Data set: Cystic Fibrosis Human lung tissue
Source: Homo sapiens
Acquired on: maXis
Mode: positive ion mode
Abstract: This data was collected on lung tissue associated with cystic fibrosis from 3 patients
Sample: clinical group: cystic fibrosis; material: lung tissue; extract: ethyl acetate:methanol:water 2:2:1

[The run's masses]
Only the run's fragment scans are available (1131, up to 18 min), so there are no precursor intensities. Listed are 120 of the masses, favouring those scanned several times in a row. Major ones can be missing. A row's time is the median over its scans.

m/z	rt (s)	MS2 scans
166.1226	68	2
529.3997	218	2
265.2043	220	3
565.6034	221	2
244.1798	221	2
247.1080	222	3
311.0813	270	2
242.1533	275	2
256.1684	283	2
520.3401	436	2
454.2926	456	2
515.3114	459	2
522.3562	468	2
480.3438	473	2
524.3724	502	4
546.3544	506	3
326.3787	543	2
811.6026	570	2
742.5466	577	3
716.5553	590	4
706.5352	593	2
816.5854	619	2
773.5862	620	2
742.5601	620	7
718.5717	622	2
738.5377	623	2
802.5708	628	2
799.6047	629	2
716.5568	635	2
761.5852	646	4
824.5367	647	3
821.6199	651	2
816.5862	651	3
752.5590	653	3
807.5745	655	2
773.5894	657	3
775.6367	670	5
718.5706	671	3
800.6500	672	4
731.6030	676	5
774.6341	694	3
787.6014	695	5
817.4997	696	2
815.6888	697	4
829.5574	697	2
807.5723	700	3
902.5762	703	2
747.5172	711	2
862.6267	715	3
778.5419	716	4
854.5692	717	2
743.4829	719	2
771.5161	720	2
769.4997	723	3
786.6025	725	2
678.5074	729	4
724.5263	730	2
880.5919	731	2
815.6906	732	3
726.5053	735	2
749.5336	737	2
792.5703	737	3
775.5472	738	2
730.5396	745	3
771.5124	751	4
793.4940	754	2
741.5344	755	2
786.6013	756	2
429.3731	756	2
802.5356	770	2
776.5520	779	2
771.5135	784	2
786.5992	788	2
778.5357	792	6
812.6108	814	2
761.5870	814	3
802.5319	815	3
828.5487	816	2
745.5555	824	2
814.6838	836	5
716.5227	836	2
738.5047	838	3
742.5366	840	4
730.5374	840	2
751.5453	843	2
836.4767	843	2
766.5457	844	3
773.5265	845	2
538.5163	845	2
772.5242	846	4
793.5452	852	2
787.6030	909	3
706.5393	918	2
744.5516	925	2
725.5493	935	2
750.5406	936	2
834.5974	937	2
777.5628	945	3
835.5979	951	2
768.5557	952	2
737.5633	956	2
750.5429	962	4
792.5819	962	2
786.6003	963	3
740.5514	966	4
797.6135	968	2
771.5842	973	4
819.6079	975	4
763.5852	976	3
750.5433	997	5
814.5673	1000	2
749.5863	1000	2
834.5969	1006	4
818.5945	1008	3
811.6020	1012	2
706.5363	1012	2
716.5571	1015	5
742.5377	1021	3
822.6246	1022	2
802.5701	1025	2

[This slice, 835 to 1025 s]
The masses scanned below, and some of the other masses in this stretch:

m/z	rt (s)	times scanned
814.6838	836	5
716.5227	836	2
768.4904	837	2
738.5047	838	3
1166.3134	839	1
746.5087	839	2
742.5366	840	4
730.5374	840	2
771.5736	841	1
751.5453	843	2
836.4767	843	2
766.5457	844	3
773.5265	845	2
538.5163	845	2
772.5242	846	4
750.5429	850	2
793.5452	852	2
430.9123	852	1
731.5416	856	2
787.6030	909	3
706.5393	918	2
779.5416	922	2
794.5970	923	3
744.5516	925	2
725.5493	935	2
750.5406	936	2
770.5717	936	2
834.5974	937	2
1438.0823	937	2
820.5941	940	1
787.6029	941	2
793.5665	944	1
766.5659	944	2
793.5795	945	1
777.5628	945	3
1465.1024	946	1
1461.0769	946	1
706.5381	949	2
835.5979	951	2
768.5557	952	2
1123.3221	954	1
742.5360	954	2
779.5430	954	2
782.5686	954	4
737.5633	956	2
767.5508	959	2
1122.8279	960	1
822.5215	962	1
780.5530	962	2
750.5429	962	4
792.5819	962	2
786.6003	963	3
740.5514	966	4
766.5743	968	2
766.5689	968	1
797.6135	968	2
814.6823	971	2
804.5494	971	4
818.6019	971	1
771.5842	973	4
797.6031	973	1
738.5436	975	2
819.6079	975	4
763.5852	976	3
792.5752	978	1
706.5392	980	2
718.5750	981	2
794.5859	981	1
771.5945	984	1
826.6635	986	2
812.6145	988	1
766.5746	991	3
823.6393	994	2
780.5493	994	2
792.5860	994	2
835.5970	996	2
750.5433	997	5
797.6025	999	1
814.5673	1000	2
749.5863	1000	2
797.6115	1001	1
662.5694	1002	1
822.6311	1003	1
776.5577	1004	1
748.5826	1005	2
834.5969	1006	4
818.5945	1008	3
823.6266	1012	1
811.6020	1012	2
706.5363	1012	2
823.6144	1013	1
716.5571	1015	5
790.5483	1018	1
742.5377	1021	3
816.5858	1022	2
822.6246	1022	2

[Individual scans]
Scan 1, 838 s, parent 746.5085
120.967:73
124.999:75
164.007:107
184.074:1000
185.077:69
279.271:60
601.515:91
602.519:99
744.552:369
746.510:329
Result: Tentative composition C43H73NO7P+. A better scan would help confirm this. Confidence 0.68.
Peaks:
- 120.967 = C2H2O4P+
- 746.510 = C43H73NO7P+ precursor

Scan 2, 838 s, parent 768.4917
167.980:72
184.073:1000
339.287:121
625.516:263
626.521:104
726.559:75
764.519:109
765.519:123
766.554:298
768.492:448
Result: Likely formula C40H76NO8P ([M+K]+, ion C40H76KNO8P+). Confidence 0.89. Class: Glycerophospholipids. This ion alone may not settle the call.
Peaks:
- 339.287 = C21H39O3+
- 768.492 = C40H76KNO8P+ precursor

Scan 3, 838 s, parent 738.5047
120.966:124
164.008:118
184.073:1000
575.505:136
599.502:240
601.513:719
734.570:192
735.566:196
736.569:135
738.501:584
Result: The ion is C39H74NNaO8P+. Confidence 0.98. Class: Glycerophospholipids. This ion alone may not settle the call.
Peaks:
- 164.008 = C2H8NNaO4P+
- 599.502 = C37H68NaO4+
- 738.501 = C39H74NNaO8P+ precursor

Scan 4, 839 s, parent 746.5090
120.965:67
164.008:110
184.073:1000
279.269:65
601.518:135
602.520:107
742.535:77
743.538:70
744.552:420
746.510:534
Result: Tentative composition C43H73NO7P+. A better scan would help confirm this. Confidence 0.72.
Peaks:
- 279.269 = C19H35O+
- 601.518 = C39H69O4+
- 746.510 = C43H73NO7P+ precursor

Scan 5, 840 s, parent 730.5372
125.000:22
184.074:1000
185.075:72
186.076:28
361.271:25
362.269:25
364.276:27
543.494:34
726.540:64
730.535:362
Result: Comes out with scan 2, and the two masses fit one molecule, C40H76NO8P, as [M+K]+ there and [M+H]+ here. phosphatidylcholine; PC 32:2; C40H76NO8P; [M+H]+.

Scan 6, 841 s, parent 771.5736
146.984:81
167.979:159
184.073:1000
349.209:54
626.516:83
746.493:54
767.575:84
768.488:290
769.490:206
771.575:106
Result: Tentative composition C43H81NO8P+.

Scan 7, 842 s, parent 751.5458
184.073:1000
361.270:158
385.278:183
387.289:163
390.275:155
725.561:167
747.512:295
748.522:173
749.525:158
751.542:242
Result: Tentative composition C43H77NO7P+. What was isolated is the M+1 isotope of that ion. Confidence 0.60.

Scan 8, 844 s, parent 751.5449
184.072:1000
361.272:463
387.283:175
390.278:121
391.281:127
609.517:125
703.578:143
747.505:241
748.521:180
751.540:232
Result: Tentative composition C43H77NO7P+. What was isolated is the M+1 isotope of that ion. Confidence 0.79.

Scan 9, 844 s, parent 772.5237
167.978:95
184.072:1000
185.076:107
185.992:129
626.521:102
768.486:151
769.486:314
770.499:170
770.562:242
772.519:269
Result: Tentative composition C45H75NO7P+. A better scan would help confirm this. Confidence 0.69.

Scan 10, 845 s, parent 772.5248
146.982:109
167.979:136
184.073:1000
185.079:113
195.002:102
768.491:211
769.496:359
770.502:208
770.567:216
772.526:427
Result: Tentative composition C45H75NO7P+. A better scan would help confirm this.

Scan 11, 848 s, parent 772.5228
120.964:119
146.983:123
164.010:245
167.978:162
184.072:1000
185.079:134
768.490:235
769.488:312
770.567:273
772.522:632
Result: Tentative composition C45H75NO7P+. A better scan would help confirm this. Confidence 0.70.
Peaks:
- 164.010 = C4H7NO4P+
- 772.522 = C45H75NO7P+ precursor

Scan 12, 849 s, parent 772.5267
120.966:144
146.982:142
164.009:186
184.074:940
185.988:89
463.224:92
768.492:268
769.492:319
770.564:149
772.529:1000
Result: Tentative composition C45H75NO7P+. A better scan would help confirm this.

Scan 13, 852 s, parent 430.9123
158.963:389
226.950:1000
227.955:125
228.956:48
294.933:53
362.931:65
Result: Reads as salt cluster ion. Confidence 0.80.

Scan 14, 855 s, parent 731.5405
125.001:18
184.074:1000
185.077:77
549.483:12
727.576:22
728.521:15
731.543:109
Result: Likely the lipid PC 32:2 (C40H76NO8P, [M+H]+). What was isolated is the M+1 isotope of that ion. Confidence 0.80.

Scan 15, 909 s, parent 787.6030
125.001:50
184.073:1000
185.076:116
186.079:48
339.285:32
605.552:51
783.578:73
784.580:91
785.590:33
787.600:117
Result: The ion is C44H85NO8P+. Confidence 0.92. Class: Glycerophospholipids. What was isolated is the M+1 isotope of that ion.

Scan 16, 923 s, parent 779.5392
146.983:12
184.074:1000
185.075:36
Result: Likely the lipid PC 36:6 (C44H76NO8P, [M+H]+). What was isolated is the M+1 isotope of that ion. Confidence 0.76.

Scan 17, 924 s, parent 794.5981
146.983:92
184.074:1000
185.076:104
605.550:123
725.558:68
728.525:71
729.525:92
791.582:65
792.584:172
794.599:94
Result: A weak lead: PC O-38:5, C46H84NO7P, [M+H]+. A better scan would help confirm this. Confidence 0.54.
Peaks:
- 605.550 = C39H73O4+
- 794.599 = C46H85NO7P+ precursor

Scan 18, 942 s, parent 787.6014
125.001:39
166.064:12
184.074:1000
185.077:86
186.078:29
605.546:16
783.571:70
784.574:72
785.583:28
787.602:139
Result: Tentative composition C44H85NO8P+. Confidence 0.89. Class: Glycerophospholipids. What was isolated is the M+1 isotope of that ion.

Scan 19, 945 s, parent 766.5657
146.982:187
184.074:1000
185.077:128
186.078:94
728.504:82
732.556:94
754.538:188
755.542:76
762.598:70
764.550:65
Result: Tentative composition C40H81NO10P+. A better scan would help confirm this. Confidence 0.70.

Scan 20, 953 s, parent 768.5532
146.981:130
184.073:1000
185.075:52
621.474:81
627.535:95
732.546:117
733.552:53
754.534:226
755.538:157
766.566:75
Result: Tentative composition C43H79NO8P+. Confidence 0.59.
Peaks:
- 627.535 = C41H71O4+
- 754.534 = C42H77NO8P+ (loss of CH2)

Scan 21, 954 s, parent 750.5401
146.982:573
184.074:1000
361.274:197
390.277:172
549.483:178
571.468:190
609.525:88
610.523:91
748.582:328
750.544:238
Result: Tentative composition C43H77NO7P+. A better scan would help confirm this. Confidence 0.82.
Peaks:
- 361.274 = C23H37O3+
- 609.525 = C41H69O3+
- 750.544 = C43H77NO7P+ precursor

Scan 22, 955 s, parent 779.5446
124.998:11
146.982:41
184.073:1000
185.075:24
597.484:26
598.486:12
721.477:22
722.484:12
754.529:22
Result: Likely the lipid PC 36:6 (C44H76NO8P, [M+H]+). What was isolated is the M+1 isotope of that ion. Confidence 0.75.

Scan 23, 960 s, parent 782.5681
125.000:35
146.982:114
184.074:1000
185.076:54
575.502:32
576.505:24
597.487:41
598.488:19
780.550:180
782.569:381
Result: Tentative composition C44H81NO8P+. Confidence 0.70. Class: Glycerophospholipids.

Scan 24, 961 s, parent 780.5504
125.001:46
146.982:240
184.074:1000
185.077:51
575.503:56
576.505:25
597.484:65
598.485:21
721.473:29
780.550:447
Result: Tentative composition C42H80NNaO8P+. Confidence 0.62. Class: Glycerophospholipids.

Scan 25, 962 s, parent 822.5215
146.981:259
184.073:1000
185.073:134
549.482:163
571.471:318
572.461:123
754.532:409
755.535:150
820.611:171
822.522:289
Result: Likely formula C45H76NO10P ([M+H]+, ion C45H77NO10P+). Confidence 0.84. Class: Glycerophospholipids. A better scan would help confirm this.
Peaks:
- 571.471 = C37H63O4+
- 822.522 = C45H77NO10P+ precursor

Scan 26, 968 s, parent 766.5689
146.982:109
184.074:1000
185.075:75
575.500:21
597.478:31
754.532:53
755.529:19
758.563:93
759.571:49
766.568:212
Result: Tentative composition C44H81NO7P+. Confidence 0.80. Class: Glycerophospholipids.

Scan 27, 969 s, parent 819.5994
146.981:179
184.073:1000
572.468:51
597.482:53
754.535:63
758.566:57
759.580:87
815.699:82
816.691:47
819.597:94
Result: A weak lead: SM 42:7;O3, C47H83N2O7P, [M+H]+. A better scan would help confirm this. Confidence 0.62.
Peaks:
- 572.468 = C36H62NO4+
- 759.580 = C45H80N2O5P+ (loss of C2H4O2)
- 819.597 = C47H84N2O7P+ precursor

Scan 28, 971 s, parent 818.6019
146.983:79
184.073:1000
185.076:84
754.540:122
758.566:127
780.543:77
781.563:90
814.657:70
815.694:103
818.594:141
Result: Likely formula C48H84NO7P ([M+H]+, ion C48H85NO7P+). Confidence 0.76. Class: Glycerophospholipids.

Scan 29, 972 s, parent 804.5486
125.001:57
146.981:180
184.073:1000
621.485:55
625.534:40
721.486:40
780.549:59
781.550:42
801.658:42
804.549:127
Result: Likely the lipid PC 38:7 (C46H78NO8P, [M+H]+). Confidence 0.90.

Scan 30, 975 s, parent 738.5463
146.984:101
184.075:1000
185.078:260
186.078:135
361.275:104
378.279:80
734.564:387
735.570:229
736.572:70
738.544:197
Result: Tentative composition C42H77NO7P+. Confidence 0.69. Class: Glycerophospholipids.
Peaks:
- 361.275 = C23H37O3+
- 738.544 = C42H77NO7P+ precursor

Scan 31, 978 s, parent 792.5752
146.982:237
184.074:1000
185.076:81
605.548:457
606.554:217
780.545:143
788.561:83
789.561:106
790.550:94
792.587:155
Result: A weak lead: PC 34:1;O2, C42H82NO10P, [M+H]+. A better scan would help confirm this. Confidence 0.66.

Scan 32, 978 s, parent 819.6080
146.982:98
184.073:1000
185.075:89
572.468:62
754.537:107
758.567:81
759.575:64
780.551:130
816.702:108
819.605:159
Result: Likely the lipid PC O-40:7 (C48H84NO7P, [M+H]+). What was isolated is the M+1 isotope of that ion. Confidence 0.87.

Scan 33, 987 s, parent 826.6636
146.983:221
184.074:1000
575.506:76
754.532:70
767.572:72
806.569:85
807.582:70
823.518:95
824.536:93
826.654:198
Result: A weak lead: PC O-40:3, C48H92NO7P, [M+H]+. A better scan would help confirm this. Confidence 0.66.
Peaks:
- 575.506 = C37H67O4+

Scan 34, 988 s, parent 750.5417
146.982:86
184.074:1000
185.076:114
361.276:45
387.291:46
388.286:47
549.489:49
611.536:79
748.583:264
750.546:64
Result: [M+H]+ of C40H80NO7PS; a weak lead is palmitoyl monothiophosphatidylcholine, CCCCCCCCCCCCCCCC(=O)OCC(COP(=O)([O-])OCC[N+](C)(C)C)SC(=O)CCCCCCCCCCCCCCC or something close to it. Confidence 0.61. Class: Glycerophospholipids.
Candidates for C40H80NO7PS [M+H]+, with the chance of each:
- palmitoyl monothiophosphatidylcholine, CCCCCCCCCCCCCCCC(=O)OCC(COP(=O)([O-])OCC[N+](C)(C)C)SC(=O)CCCCCCCCCCCCCCC: 0.12
- something else: 0.88
Peaks:
- 549.489 = C35H65O4+
- 750.546 = C40H81NO7PS+ precursor

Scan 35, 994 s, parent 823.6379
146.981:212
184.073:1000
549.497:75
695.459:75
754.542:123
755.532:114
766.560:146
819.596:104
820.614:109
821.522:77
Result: A weak lead: SM 42:5;O3, C47H87N2O7P, [M+H]+. A better scan would help confirm this. Confidence 0.66.

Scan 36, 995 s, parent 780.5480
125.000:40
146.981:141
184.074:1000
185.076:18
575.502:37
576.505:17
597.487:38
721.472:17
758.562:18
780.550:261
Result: Tentative composition C42H80NNaO8P+. Confidence 0.62. Class: Glycerophospholipids.

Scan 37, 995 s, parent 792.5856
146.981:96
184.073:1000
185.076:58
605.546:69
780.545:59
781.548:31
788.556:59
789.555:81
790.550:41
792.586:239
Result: Likely formula C46H82NO7P ([M+H]+, ion C46H83NO7P+). Confidence 0.81. Class: Glycerophospholipids.

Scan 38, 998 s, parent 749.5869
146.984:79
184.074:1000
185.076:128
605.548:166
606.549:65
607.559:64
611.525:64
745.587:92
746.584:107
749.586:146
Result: A weak lead: PC 33:0, C41H82NO8P, [M+H]+. What was isolated is the M+1 isotope of that ion. Confidence 0.50.

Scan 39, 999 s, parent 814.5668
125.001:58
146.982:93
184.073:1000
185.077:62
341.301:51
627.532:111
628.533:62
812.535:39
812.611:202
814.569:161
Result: Tentative composition C46H82NNaO7P+. This ion alone may not settle the call. Confidence 0.76.

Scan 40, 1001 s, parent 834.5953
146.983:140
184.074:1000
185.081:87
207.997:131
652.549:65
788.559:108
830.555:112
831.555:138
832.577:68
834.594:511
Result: Likely formula C48H84NO8P ([M+H]+, ion C48H85NO8P+). Confidence 0.95. Class: Glycerophospholipids.
Peaks:
- 788.559 = C46H79NO7P+ (loss of C2H6O)
- 834.594 = C48H85NO8P+ precursor

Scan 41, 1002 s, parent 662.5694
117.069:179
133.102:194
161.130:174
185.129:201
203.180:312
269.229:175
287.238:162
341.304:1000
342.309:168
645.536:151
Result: Level 3: DG 18:0_20:4 | C41H72O5 | [M+NH4]+.
Peaks:
- 117.069 = C9H9+
- 133.102 = C10H13+
- 203.180 = C15H23+
- 269.229 = C20H29+
- 287.238 = C20H31O+
- 341.304 = C21H41O3+

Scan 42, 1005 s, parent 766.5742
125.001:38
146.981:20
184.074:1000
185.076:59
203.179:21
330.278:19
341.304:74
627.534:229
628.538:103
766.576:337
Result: Tentative composition C44H81NO7P+. Confidence 0.87. Class: Glycerophospholipids.
Peaks:
- 341.304 = C21H41O3+
- 627.534 = C41H71O4+
- 766.576 = C44H81NO7P+ precursor

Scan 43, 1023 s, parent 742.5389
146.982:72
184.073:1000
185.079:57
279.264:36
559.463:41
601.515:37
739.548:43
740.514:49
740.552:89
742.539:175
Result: The ion is C39H78NNaO8P+. Confidence 0.95. Class: Glycerophospholipids. This ion alone may not settle the call.

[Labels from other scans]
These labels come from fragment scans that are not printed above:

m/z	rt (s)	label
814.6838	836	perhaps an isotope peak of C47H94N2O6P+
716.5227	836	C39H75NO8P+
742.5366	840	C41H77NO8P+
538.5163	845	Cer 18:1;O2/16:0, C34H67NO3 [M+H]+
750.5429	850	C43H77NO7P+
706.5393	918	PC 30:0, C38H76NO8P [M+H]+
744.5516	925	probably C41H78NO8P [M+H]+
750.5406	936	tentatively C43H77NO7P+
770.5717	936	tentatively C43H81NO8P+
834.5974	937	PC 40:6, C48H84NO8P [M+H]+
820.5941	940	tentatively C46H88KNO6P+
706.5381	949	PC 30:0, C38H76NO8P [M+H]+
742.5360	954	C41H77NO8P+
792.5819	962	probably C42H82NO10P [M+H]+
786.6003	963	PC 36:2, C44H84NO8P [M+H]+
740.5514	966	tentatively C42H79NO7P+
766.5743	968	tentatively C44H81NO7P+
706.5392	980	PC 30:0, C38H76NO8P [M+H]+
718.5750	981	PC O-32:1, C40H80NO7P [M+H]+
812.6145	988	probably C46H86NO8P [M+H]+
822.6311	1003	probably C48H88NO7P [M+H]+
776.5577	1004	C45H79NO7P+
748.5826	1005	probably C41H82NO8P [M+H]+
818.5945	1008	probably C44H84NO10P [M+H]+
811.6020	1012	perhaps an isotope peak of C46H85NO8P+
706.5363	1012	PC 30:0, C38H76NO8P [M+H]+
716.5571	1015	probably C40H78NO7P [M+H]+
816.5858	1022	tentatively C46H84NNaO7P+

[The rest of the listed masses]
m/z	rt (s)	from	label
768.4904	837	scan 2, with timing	probably [M+K]+ of the molecule that gives 730.5374 (PC 32:2)
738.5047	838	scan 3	probably C39H74NNaO8P+
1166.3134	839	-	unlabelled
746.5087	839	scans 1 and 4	tentatively C43H73NO7P+
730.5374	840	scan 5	PC 32:2, C40H76NO8P [M+H]+
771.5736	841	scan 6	perhaps an isotope peak of C43H81NO8P+
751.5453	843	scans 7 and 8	perhaps an isotope peak of C43H77NO7P+
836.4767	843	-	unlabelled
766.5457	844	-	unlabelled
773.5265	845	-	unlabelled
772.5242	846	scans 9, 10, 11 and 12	tentatively C45H75NO7P+
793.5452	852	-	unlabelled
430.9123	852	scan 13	probably a salt cluster ion
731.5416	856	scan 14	perhaps an isotope peak of C40H77NO8P+
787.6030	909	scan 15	perhaps an isotope peak of C44H85NO8P+
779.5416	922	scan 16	perhaps an isotope peak of C44H77NO8P+
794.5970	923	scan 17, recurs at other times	tentatively PC O-38:5, C46H84NO7P [M+H]+ (perhaps background, or a peak's tail)
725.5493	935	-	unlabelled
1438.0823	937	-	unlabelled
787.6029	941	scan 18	perhaps an isotope peak of C44H85NO8P+
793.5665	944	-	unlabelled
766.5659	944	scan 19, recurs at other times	tentatively C40H81NO10P+ (perhaps background, or a peak's tail)
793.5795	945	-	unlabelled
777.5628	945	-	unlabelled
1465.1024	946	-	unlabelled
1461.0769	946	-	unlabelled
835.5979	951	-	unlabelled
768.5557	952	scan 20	tentatively C43H79NO8P+
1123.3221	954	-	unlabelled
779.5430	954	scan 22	perhaps an isotope peak of C44H77NO8P+
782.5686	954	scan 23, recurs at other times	tentatively C44H81NO8P+ (perhaps background, or a peak's tail)
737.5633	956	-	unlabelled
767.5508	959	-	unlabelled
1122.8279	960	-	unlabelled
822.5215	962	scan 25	probably C45H76NO10P [M+H]+
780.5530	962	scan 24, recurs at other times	tentatively C42H80NNaO8P+ (perhaps background, or a peak's tail)
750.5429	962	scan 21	tentatively C43H77NO7P+
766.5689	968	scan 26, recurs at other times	tentatively C44H81NO7P+ (perhaps background, or a peak's tail)
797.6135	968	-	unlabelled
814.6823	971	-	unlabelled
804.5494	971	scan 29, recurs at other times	likely PC 38:7, C46H78NO8P [M+H]+ (perhaps background, or a peak's tail)
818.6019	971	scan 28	probably C48H84NO7P [M+H]+
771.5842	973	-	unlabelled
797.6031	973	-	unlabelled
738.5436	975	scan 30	tentatively C42H77NO7P+
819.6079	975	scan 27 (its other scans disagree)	tentatively SM 42:7;O3, C47H83N2O7P [M+H]+
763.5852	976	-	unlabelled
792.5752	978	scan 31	tentatively PC 34:1;O2, C42H82NO10P [M+H]+
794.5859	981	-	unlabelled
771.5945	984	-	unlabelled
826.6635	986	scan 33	tentatively PC O-40:3, C48H92NO7P [M+H]+
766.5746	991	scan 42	tentatively C44H81NO7P+
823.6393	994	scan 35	tentatively SM 42:5;O3, C47H87N2O7P [M+H]+
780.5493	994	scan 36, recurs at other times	tentatively C42H80NNaO8P+ (perhaps background, or a peak's tail)
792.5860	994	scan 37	probably C46H82NO7P [M+H]+
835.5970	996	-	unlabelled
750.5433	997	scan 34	tentatively palmitoyl monothiophosphatidylcholine or an isomer, C40H80NO7PS [M+H]+
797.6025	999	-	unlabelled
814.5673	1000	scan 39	tentatively C46H82NNaO7P+
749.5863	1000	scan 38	perhaps an isotope peak of C41H83NO8P+
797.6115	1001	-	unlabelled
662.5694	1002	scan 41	DG 18:0_20:4, C41H72O5 [M+NH4]+
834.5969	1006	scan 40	probably C48H84NO8P [M+H]+
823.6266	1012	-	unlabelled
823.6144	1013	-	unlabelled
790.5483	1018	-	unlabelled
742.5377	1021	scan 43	probably C39H78NNaO8P+
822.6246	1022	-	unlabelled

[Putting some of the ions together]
- At 840 s, 2 masses probably come from one molecule, PC 32:2 (C40H76NO8P): 730.5374 [M+H]+ and 768.4904 [M+K]+.